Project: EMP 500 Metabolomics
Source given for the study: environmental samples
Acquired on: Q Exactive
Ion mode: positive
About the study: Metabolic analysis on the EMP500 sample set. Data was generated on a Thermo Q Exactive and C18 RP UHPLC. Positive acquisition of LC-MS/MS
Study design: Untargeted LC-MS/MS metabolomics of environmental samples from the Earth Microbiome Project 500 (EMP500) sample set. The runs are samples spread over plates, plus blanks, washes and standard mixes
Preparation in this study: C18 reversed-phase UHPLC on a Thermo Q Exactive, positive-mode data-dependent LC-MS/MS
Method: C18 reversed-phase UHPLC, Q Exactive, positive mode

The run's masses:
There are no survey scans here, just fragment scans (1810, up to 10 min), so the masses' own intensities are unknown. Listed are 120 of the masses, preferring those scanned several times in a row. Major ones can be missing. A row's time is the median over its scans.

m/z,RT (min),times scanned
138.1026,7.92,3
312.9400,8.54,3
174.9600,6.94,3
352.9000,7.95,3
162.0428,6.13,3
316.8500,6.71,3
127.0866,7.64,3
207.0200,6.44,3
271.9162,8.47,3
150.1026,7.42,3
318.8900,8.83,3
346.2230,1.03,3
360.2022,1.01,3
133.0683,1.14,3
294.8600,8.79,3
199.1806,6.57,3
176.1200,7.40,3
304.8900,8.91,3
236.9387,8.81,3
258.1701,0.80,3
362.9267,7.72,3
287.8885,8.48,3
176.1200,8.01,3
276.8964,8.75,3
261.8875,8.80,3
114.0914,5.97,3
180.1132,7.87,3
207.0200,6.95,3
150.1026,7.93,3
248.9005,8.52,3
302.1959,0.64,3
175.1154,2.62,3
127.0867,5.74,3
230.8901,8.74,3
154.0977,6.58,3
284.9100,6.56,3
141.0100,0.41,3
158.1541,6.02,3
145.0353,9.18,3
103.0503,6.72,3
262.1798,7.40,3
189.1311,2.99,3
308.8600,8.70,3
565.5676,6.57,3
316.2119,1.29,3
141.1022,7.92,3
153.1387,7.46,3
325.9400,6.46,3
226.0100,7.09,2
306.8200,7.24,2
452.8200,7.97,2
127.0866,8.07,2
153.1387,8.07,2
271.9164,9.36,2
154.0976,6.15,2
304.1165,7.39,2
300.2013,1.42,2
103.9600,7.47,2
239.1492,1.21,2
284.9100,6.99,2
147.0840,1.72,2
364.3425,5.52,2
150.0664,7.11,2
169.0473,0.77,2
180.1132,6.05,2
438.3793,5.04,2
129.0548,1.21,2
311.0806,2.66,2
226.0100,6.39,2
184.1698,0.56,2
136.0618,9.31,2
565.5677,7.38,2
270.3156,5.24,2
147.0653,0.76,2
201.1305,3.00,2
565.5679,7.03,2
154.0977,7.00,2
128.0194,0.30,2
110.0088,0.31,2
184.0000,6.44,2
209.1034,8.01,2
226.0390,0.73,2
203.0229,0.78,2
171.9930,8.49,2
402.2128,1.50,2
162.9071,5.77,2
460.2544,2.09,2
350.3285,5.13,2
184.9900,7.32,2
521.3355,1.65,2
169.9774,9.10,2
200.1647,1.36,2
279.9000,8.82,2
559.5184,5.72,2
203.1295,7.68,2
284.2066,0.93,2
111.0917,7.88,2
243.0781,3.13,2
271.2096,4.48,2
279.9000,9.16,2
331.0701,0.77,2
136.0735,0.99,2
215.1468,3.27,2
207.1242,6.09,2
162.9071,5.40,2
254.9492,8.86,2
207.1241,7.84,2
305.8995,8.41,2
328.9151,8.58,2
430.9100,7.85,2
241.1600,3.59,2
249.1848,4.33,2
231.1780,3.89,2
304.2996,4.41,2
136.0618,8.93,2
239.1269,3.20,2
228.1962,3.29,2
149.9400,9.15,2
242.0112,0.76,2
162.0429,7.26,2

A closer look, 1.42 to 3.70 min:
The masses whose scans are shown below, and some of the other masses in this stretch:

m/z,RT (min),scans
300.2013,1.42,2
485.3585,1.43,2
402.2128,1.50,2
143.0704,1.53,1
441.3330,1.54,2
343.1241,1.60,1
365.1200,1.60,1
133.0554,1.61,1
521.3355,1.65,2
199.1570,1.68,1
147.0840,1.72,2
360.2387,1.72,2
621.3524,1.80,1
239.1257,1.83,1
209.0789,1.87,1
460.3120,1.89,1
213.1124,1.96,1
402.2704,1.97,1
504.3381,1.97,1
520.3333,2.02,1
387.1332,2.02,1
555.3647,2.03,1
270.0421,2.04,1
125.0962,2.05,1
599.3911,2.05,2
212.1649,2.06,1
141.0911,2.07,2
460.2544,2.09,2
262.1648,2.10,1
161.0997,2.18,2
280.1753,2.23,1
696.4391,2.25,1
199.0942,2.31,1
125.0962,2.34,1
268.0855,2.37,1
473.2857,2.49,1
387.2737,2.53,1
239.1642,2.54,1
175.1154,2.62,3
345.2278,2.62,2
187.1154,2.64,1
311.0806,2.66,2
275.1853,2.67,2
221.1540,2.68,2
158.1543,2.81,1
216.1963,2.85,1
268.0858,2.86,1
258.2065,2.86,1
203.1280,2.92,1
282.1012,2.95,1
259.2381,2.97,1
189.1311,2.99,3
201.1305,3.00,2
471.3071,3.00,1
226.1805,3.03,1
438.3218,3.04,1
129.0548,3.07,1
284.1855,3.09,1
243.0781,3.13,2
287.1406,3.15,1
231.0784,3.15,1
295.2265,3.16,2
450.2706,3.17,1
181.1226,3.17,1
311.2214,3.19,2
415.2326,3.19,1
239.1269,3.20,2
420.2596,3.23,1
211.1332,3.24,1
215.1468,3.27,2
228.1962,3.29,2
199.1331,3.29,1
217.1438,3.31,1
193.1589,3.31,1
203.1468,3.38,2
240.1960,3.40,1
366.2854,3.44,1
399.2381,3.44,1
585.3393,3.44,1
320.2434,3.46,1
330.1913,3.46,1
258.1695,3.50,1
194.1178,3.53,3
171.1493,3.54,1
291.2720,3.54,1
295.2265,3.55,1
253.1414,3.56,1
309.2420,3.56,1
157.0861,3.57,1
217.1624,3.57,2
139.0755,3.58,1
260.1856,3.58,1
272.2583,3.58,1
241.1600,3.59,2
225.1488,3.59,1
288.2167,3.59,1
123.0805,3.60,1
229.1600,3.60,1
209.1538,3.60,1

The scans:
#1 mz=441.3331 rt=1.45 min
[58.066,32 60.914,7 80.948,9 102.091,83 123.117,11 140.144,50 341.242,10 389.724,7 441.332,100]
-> Ion C24H45N2O5+, likely [M+H]+ of C24H44N2O5; structure open.
Ranked candidates for C24H44N2O5 [M+H]+:
CC1(C)CC(OC(=O)CCCCC(=O)OC2CC(C)(C)N(O)C(C)(C)C2)CC(C)(C)N1 (in silico) 12%
other 88%
Peaks:
58.066 C3H8N+
102.091 C5H12NO+
123.117 C9H15+
140.144 C9H18N+
341.242 C18H33N2O4+
441.332 C24H45N2O5+ precursor

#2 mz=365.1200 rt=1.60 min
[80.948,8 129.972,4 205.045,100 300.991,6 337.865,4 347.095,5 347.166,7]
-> Ranked ion formulas (unconfirmed): C13H21N2O10+ 0.12.

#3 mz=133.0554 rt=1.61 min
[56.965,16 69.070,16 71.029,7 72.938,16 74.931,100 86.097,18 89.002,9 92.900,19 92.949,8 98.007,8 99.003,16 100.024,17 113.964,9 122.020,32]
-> Small ions: 69.070 C5H9+.

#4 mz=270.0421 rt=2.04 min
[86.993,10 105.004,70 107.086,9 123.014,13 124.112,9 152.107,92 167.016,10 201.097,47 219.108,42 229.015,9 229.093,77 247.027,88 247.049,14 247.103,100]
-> Small ions: 107.086 C8H11+.

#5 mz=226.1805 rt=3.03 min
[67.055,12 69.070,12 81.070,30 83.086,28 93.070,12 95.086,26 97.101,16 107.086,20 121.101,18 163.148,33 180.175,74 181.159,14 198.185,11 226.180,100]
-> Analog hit: FA 13:1;O2 | [M+H-H2O]+ | delta -0.9840 | +HN -O. That gives C13H24NO2+. Likely change: O replaced by NH (such as acid to amide). The link is tentative.
Peaks:
67.055 C5H7+
69.070 C5H9+
81.070 C6H9+
83.086 C6H11+
93.070 C7H9+
95.086 C7H11+
97.101 C7H13+
107.086 C8H11+
121.101 C9H13+
163.148 C12H19+ (loss of CH5NO2)
180.175 C12H22N+ (loss of CH2O2)
181.159 C12H21O+ (loss of CH3NO)
226.180 C13H24NO2+ precursor

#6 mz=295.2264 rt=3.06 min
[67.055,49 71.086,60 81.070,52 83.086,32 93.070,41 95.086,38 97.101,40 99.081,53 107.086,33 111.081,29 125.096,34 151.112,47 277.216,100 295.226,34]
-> The ion is C18H31O3+.
Peaks:
67.055 C5H7+
71.086 C5H11+
81.070 C6H9+
83.086 C6H11+
93.070 C7H9+
95.086 C7H11+
97.101 C7H13+
99.081 C6H11O+
107.086 C8H11+
111.081 C7H11O+
125.096 C8H13O+
151.112 C10H15O+
277.216 C18H29O2+ (loss of H2O)
295.226 C18H31O3+ precursor

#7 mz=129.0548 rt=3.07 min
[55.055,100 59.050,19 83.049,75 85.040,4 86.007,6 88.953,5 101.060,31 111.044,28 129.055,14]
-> Ion C6H9O3+, likely [M+H]+ of C6H8O3; structure open. Likely class: Lactones.
Ranked candidates for C6H8O3 [M+H]+:
Oxepane-2,7-dione, O=C1CCCCC(=O)O1 14%
other 86%
Peaks:
55.055 C4H7+ (loss of C2H2O3)
59.050 C3H7O+ (loss of C3H2O2)
83.049 C5H7O+ (loss of CH2O2)
101.060 C5H9O2+ (loss of CO)
111.044 C6H7O2+ (loss of H2O)
129.055 C6H9O3+ precursor

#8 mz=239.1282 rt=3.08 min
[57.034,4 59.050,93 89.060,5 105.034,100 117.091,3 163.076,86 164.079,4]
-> Ion C13H19O4+, likely [M+H]+ of C13H18O4; structure open.
Ranked candidates for C13H18O4 [M+H]+:
2-[2-(2-methoxyethoxy)ethoxy]-1-phenylethanone, COCCOCCOCC(=O)c1ccccc1 14%
1-(2-hydroxypropoxy)propan-2-yl benzoate, CC(O)COCC(C)OC(=O)c1ccccc1 9%
other 77%
Peaks:
57.034 C3H5O+
59.050 C3H7O+
89.060 C4H9O2+
105.034 C7H5O+
163.076 C10H11O2+ (loss of C3H8O2)

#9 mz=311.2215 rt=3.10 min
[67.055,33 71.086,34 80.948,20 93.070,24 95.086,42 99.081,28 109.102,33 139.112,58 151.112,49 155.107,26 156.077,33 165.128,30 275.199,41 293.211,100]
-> The ion is C18H31O4+.
Peaks:
67.055 C5H7+
71.086 C5H11+
93.070 C7H9+
95.086 C7H11+
99.081 C6H11O+
109.102 C8H13+
139.112 C9H15O+
151.112 C10H15O+
155.107 C9H15O2+
165.128 C11H17O+
293.211 C18H29O3+ (loss of H2O)

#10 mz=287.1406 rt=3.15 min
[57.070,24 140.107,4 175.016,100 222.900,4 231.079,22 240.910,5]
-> Ion C14H24O4P+, likely [M+H]+ of C14H23O4P; structure open.
Ranked candidates for C14H23O4P [M+H]+:
(2,4-ditert-butylphenyl) dihydrogen phosphate, CC(C)(C)c1ccc(OP(=O)(O)O)c(C(C)(C)C)c1 33%
(3,5-ditert-butylphenyl) dihydrogen phosphate, CC(C)(C)c1cc(OP(=O)(O)O)cc(C(C)(C)C)c1 5%
other 62%
Peaks:
57.070 C4H9+
175.016 C6H8O4P+
231.079 C10H16O4P+ (loss of C4H8)

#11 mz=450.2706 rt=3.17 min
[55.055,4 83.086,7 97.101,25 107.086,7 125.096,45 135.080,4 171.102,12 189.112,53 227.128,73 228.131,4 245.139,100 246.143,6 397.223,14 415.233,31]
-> Ion formula probably C21H40NO9+.
Peaks:
55.055 C4H7+
83.086 C6H11+
97.101 C7H13+
107.086 C8H11+
125.096 C8H13O+
135.080 C9H11O+
171.102 C9H15O3+
189.112 C9H17O4+
227.128 C12H19O4+
245.139 C12H21O5+
397.223 C21H33O7+ (loss of 2 H2O + NH3)
415.233 C21H35O8+ (loss of H2O + NH3)

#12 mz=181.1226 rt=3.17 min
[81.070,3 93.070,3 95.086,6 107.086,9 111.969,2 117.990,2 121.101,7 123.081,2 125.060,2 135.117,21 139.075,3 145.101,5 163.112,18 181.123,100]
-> C11H16O2, seen as [M+H]+. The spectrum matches Dihydroactinidiolide, CC1(C)CCCC2(C)OC(=O)C=C12 (MSI level 2). (Benzofurans).
Peaks:
81.070 C6H9+
93.070 C7H9+ (loss of C4H8O2)
95.086 C7H11+ (loss of C4H6O2)
107.086 C8H11+ (loss of C3H6O2)
121.101 C9H13+ (loss of C2H4O2)
123.081 C8H11O+ (loss of C3H6O)
125.060 C7H9O2+ (loss of C4H8)
135.117 C10H15+ (loss of CH2O2)
139.075 C8H11O2+ (loss of C3H6)
145.101 C11H13+ (loss of 2 H2O)
163.112 C11H15O+ (loss of H2O)
181.123 C11H17O2+ precursor

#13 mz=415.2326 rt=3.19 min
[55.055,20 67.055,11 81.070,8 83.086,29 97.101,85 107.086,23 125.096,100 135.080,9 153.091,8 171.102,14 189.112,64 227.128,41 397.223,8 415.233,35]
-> The ion is C21H35O8+.
Peaks:
55.055 C4H7+
67.055 C5H7+
81.070 C6H9+
83.086 C6H11+
97.101 C7H13+
107.086 C8H11+
125.096 C8H13O+
135.080 C9H11O+
153.091 C9H13O2+
171.102 C9H15O3+
189.112 C9H17O4+
227.128 C12H19O4+
397.223 C21H33O7+ (loss of H2O)
415.233 C21H35O8+ precursor

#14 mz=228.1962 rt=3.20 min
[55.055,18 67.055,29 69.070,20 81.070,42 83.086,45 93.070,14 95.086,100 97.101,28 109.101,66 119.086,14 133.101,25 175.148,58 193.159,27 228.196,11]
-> The ion is C13H26NO2+. Likely class: Fatty Acyls.
Peaks:
55.055 C4H7+
67.055 C5H7+
69.070 C5H9+
81.070 C6H9+
83.086 C6H11+
93.070 C7H9+
95.086 C7H11+
97.101 C7H13+
109.101 C8H13+
119.086 C9H11+
133.101 C10H13+
175.148 C13H19+ (loss of 2 H2O + NH3)
193.159 C13H21O+ (loss of H2O + NH3)
228.196 C13H26NO2+ precursor

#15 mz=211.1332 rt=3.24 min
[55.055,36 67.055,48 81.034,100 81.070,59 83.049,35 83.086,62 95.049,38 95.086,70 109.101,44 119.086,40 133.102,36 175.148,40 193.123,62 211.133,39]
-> The ion is C12H19O3+.
Ranked candidates for C12H18O3 [M+H]+:
2-furan-octanoic acid, O=C(O)CCCCCCCc1ccco1 47%
other 53%
Peaks:
55.055 C4H7+
67.055 C5H7+
81.034 C5H5O+
81.070 C6H9+
83.049 C5H7O+
83.086 C6H11+
95.049 C6H7O+
95.086 C7H11+
109.101 C8H13+
119.086 C9H11+ (loss of C3H8O3)
133.102 C10H13+ (loss of C2H6O3)
193.123 C12H17O2+ (loss of H2O)
211.133 C12H19O3+ precursor

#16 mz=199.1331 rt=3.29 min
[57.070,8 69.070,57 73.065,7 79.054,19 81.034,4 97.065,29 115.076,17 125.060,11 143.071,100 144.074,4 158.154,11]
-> The ion is C11H19O3+.
Peaks:
57.070 C4H9+
69.070 C5H9+
73.065 C4H9O+
79.054 C6H7+
81.034 C5H5O+
97.065 C6H9O+
115.076 C6H11O2+ (loss of C5H8O)
125.060 C7H9O2+ (loss of C4H10O)
143.071 C7H11O3+ (loss of C4H8)

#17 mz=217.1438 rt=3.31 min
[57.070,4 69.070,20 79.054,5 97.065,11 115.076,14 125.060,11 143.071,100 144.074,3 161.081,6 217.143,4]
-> Ion C11H21O4+, likely [M+H]+ of C11H20O4; structure open.
Peaks:
57.070 C4H9+
69.070 C5H9+
79.054 C6H7+
97.065 C6H9O+
115.076 C6H11O2+
143.071 C7H11O3+ (loss of C4H10O)
161.081 C7H13O4+ (loss of C4H8)
217.143 C11H21O4+ precursor

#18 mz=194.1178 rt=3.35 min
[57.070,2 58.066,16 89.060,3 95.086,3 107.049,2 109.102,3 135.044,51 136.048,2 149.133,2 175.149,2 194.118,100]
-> The ion is C11H16NO2+.
Peaks:
58.066 C3H8N+
95.086 C7H11+ (loss of C4H5NO2)
107.049 C7H7O+ (loss of C4H9NO)
109.102 C8H13+ (loss of C3H3NO2)
135.044 C8H7O2+ (loss of C3H9N)
194.118 C11H16NO2+ precursor

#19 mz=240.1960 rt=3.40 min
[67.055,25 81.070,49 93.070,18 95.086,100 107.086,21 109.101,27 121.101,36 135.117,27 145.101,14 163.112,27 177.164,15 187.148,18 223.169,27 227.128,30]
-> The ion is C14H26NO2+.
Peaks:
67.055 C5H7+
81.070 C6H9+
93.070 C7H9+
95.086 C7H11+
107.086 C8H11+
109.101 C8H13+
121.101 C9H13+
135.117 C10H15+
145.101 C11H13+
163.112 C11H15O+
177.164 C13H21+ (loss of CH5NO2)
187.148 C14H19+ (loss of 2 H2O + NH3)
223.169 C14H23O2+ (loss of NH3)

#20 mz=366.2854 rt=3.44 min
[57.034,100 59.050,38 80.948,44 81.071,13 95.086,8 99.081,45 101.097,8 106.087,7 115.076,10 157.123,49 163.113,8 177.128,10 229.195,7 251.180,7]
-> Ion C18H40NO6+, likely [M+NH4]+ of C18H36O6; structure open.
Ranked candidates for C18H36O6 [M+NH4]+:
C=CCOCC(C)OCC(C)OCC(C)OCC(C)OCC(C)O 38%
C=CCOC(C)COC(C)COC(C)COC(C)COC(C)CO 17%
CC1COC(C)COC(C)COC(C)COC(C)COC(C)CO1 16%
other 29%
Peaks:
57.034 C3H5O+
59.050 C3H7O+
81.071 C6H9+
95.086 C7H11+
99.081 C6H11O+
101.097 C6H13O+
115.076 C6H11O2+
157.123 C9H17O2+
163.113 C11H15O+
177.128 C12H17O+

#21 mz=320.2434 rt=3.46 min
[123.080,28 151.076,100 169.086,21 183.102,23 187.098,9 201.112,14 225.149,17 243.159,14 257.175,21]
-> Ion C16H34NO5+, likely [M+NH4]+ of C16H30O5; structure open.
Peaks:
123.080 C8H11O+
151.076 C9H11O2+
169.086 C9H13O3+
225.149 C13H21O3+
243.159 C13H23O4+
257.175 C14H25O4+

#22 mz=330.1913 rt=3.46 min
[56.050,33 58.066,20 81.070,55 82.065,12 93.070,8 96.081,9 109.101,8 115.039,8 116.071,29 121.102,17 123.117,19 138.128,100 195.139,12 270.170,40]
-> The ion is C16H28NO6+.
Peaks:
56.050 C3H6N+
58.066 C3H8N+
81.070 C6H9+
82.065 C5H8N+
93.070 C7H9+
96.081 C6H10N+
109.101 C8H13+
115.039 C5H7O3+
116.071 C5H10NO2+
121.102 C9H13+
123.117 C9H15+
138.128 C9H16N+
195.139 C12H19O2+
270.170 C14H24NO4+ (loss of C2H4O2)

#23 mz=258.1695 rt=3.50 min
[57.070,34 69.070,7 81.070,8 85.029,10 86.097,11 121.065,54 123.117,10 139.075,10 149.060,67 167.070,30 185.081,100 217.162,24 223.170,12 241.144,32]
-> Ion C13H24NO4+, likely [M+NH4]+ of C13H20O4; structure open.
Peaks:
57.070 C4H9+
69.070 C5H9+
81.070 C6H9+
85.029 C4H5O2+
121.065 C8H9O+
123.117 C9H15+
139.075 C8H11O2+
185.081 C9H13O4+ (loss of C4H11N)
241.144 C13H21O4+ (loss of NH3)

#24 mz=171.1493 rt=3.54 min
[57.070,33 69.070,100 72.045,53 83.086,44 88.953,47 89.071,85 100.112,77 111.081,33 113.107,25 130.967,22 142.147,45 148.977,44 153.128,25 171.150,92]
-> Ion C9H19N2O+, likely [M+H]+ of C9H18N2O; structure open.
Peaks:
57.070 C4H9+
69.070 C5H9+
72.045 C3H6NO+ (loss of C6H13N)
83.086 C6H11+ (loss of C3H8N2O)
89.071 C3H9N2O+ (loss of C6H10)
100.112 C6H14N+ (loss of C3H5NO)
111.081 C7H11O+ (loss of C2H8N2)
113.107 C6H13N2+ (loss of C3H6O)
171.150 C9H19N2O+ precursor

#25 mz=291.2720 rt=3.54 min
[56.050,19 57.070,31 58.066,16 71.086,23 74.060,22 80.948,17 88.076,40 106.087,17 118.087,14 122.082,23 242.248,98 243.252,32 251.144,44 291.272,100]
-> Ion formula probably C16H36NO3+. What was isolated is the M+1 isotope of that ion.

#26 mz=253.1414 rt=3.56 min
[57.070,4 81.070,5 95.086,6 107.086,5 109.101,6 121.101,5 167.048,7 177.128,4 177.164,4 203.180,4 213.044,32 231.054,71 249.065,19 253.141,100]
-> Ion formula probably C12H22NaO4+. This scan alone may not settle the call.

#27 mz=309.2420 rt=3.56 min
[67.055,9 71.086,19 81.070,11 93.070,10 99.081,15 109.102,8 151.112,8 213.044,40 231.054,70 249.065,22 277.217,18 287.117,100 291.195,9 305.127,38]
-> The ion is C19H33O3+. This scan alone may not settle the call. Some main peaks are unassigned, so the spectrum may be mixed.

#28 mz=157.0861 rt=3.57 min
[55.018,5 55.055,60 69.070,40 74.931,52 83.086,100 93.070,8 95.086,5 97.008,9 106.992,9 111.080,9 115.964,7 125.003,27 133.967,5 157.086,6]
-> The ion is C8H13O3+. Possibly formed in the source.
Peaks:
55.018 C3H3O+
55.055 C4H7+
69.070 C5H9+ (loss of C3H4O3)
83.086 C6H11+ (loss of C2H2O3)
93.070 C7H9+ (loss of CH2O2 + H2O)
95.086 C7H11+ (loss of CH2O3)
111.080 C7H11O+ (loss of CH2O2)
157.086 C8H13O3+ precursor

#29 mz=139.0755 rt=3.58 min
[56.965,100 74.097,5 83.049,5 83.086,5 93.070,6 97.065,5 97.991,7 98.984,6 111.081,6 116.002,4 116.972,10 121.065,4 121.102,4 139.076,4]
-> The ion is C8H11O2+. This scan alone may not settle the call. Some main peaks are unassigned, so the spectrum may be mixed.

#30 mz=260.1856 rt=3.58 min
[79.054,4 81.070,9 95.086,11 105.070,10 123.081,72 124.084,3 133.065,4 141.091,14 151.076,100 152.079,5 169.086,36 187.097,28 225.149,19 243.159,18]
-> Ion C13H26NO4+, likely [M+NH4]+ of C13H22O4; structure open.
Peaks:
81.070 C6H9+
95.086 C7H11+
105.070 C8H9+
123.081 C8H11O+
141.091 C8H13O2+
187.097 C9H15O4+ (loss of C4H11N)
225.149 C13H21O3+ (loss of H2O + NH3)
243.159 C13H23O4+ (loss of NH3)

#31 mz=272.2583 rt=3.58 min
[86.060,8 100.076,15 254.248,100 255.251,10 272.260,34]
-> Ion C16H34NO2+, likely [M+H]+ of C16H33NO2; structure open.
Ranked candidates for C16H33NO2 [M+H]+:
CCCCCCCCCCCCN1CCOC(O)C1 (in silico) 11%
other 89%
Peaks:
86.060 C4H8NO+
100.076 C5H10NO+
254.248 C16H32NO+ (loss of H2O)
272.260 C16H34NO2+ precursor

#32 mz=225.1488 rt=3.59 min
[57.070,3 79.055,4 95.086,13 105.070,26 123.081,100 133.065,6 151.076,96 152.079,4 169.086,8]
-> Elutes with scan 30, and the two masses fit one molecule, C13H22O4, as [M+NH4]+ there and [M+H-H2O]+ here. That would make the ion C13H21O3+.
Peaks:
79.055 C6H7+
95.086 C7H11+
105.070 C8H9+
123.081 C8H11O+
151.076 C9H11O2+ (loss of C4H10O)
169.086 C9H13O3+ (loss of C4H8)

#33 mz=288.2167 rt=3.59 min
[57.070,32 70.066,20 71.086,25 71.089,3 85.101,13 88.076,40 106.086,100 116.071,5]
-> Ion formula probably C15H30NO4+. This scan alone may not settle the call.
Peaks:
57.070 C4H9+
70.066 C4H8N+
71.086 C5H11+
85.101 C6H13+
88.076 C4H10NO+
106.086 C4H12NO2+
116.071 C5H10NO2+

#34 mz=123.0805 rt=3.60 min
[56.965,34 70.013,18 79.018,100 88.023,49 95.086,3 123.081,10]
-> Ion C8H11O+, likely [M+H]+ of C8H10O; structure open. Some main peaks are unassigned, so the spectrum may be mixed.

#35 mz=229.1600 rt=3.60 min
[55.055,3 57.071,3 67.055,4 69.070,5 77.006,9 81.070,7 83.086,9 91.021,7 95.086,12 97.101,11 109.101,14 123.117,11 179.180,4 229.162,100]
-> Ion formula probably C13H25OS+.
Peaks:
55.055 C4H7+
57.071 C4H9+
67.055 C5H7+
69.070 C5H9+
77.006 C2H5OS+
81.070 C6H9+
83.086 C6H11+
91.021 C3H7OS+
95.086 C7H11+
97.101 C7H13+
109.101 C8H13+
123.117 C9H15+
179.180 C13H23+ (loss of H2OS)
229.162 C13H25OS+ precursor

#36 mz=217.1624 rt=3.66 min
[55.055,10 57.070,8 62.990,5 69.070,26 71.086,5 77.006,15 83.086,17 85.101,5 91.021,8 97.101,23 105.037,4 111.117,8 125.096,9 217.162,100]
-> Ion C12H25OS+, likely [M+H]+ of C12H24OS; structure open.
Ranked candidates for C12H24OS [M+H]+:
CCCCCCCCCCCC=S=O (in silico) 10%
other 90%
Peaks:
55.055 C4H7+
57.070 C4H9+
62.990 CH3OS+
69.070 C5H9+
71.086 C5H11+
77.006 C2H5OS+
83.086 C6H11+
85.101 C6H13+
91.021 C3H7OS+
97.101 C7H13+
105.037 C4H9OS+
111.117 C8H15+
125.096 C8H13O+
217.162 C12H25OS+ precursor

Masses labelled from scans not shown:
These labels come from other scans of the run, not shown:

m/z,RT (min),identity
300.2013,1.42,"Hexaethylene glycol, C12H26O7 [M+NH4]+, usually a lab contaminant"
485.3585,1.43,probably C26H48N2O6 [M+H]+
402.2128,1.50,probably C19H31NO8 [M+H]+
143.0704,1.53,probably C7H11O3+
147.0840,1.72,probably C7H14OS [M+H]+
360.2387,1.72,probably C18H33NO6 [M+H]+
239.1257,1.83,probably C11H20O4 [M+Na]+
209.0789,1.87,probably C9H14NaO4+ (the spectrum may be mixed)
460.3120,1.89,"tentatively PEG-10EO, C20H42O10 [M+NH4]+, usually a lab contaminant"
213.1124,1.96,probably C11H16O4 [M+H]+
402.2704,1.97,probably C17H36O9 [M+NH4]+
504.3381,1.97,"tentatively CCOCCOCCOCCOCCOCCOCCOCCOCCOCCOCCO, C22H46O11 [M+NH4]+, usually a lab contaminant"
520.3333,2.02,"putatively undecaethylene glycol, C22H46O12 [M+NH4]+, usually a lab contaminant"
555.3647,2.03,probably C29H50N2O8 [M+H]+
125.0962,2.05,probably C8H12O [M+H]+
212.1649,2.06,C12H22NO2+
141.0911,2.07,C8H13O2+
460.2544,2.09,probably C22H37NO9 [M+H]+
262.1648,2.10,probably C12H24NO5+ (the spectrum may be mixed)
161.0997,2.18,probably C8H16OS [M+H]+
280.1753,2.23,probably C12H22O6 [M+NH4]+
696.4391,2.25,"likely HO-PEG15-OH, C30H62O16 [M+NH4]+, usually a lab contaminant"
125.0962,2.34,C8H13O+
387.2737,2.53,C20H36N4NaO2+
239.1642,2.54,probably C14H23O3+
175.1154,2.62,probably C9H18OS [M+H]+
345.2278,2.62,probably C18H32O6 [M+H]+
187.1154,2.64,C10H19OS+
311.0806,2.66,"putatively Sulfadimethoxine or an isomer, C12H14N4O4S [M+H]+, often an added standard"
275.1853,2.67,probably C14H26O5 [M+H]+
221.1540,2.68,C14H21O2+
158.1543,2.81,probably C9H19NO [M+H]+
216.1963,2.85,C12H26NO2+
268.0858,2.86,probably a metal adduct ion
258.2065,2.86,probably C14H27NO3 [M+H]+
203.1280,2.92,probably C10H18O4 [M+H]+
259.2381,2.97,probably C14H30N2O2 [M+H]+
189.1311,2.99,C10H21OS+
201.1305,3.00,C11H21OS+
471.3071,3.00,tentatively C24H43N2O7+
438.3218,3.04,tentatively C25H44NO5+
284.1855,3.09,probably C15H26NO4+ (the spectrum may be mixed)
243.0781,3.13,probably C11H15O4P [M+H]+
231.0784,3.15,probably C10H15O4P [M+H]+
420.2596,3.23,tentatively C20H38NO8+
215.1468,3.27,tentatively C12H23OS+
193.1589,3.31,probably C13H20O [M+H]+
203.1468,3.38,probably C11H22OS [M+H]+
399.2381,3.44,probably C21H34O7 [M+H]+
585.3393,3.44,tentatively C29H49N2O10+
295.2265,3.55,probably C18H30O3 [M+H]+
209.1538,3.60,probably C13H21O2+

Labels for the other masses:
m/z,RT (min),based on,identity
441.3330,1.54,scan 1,probably C24H44N2O5 [M+H]+
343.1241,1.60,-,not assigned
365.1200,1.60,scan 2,not assigned
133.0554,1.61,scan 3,not assigned
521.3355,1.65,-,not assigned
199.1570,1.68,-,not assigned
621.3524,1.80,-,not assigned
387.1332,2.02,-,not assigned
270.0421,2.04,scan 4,not assigned
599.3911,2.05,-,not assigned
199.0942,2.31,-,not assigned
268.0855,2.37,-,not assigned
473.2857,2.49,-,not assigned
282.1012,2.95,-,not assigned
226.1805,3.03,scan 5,C13H24NO2+
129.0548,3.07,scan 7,probably C6H8O3 [M+H]+
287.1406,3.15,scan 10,probably C14H23O4P [M+H]+
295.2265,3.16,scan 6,C18H31O3+
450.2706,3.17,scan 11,tentatively C21H40NO9+
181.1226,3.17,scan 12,"putatively Dihydroactinidiolide, C11H16O2 [M+H]+"
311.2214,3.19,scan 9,C18H31O4+
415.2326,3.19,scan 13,C21H35O8+
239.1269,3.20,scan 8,probably C13H18O4 [M+H]+
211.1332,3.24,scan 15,C12H19O3+
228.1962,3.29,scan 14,C13H26NO2+
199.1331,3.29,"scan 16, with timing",probably [M+H-H2O]+ of the molecule that gives 217.1438 (C11H20O4)
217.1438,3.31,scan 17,probably C11H20O4 [M+H]+
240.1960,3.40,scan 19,C14H26NO2+
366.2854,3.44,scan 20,probably C18H36O6 [M+NH4]+
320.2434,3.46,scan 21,probably C16H30O5 [M+NH4]+
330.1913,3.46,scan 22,C16H28NO6+
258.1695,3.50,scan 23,probably C13H20O4 [M+NH4]+
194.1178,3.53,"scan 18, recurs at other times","C11H16NO2+ (perhaps background, or a peak's tail)"
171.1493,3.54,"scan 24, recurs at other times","probably C9H18N2O [M+H]+ (perhaps background, or a peak's tail)"
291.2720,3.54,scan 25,perhaps an isotope peak of C16H36NO3+
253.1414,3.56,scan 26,tentatively C12H22NaO4+
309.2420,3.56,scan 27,probably C19H33O3+ (the spectrum may be mixed)
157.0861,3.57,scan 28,C8H13O3+
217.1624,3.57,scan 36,probably C12H24OS [M+H]+
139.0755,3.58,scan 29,probably C8H11O2+ (the spectrum may be mixed)
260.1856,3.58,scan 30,probably C13H22O4 [M+NH4]+
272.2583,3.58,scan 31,probably C16H33NO2 [M+H]+
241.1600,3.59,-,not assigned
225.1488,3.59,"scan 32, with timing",probably [M+H-H2O]+ of the molecule that gives 260.1856 (C13H22O4)
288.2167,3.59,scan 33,tentatively C15H30NO4+
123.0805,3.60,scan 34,probably C8H10O [M+H]+ (the spectrum may be mixed)
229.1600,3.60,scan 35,tentatively C13H25OS+

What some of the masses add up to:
- At 3.31 min, 2 masses probably come from one molecule, C11H20O4: 217.1438 [M+H]+ and 199.1331 [M+H-H2O]+.
- At 3.58 min, 2 masses probably come from one molecule, C13H22O4: 260.1856 [M+NH4]+ and 225.1488 [M+H-H2O]+.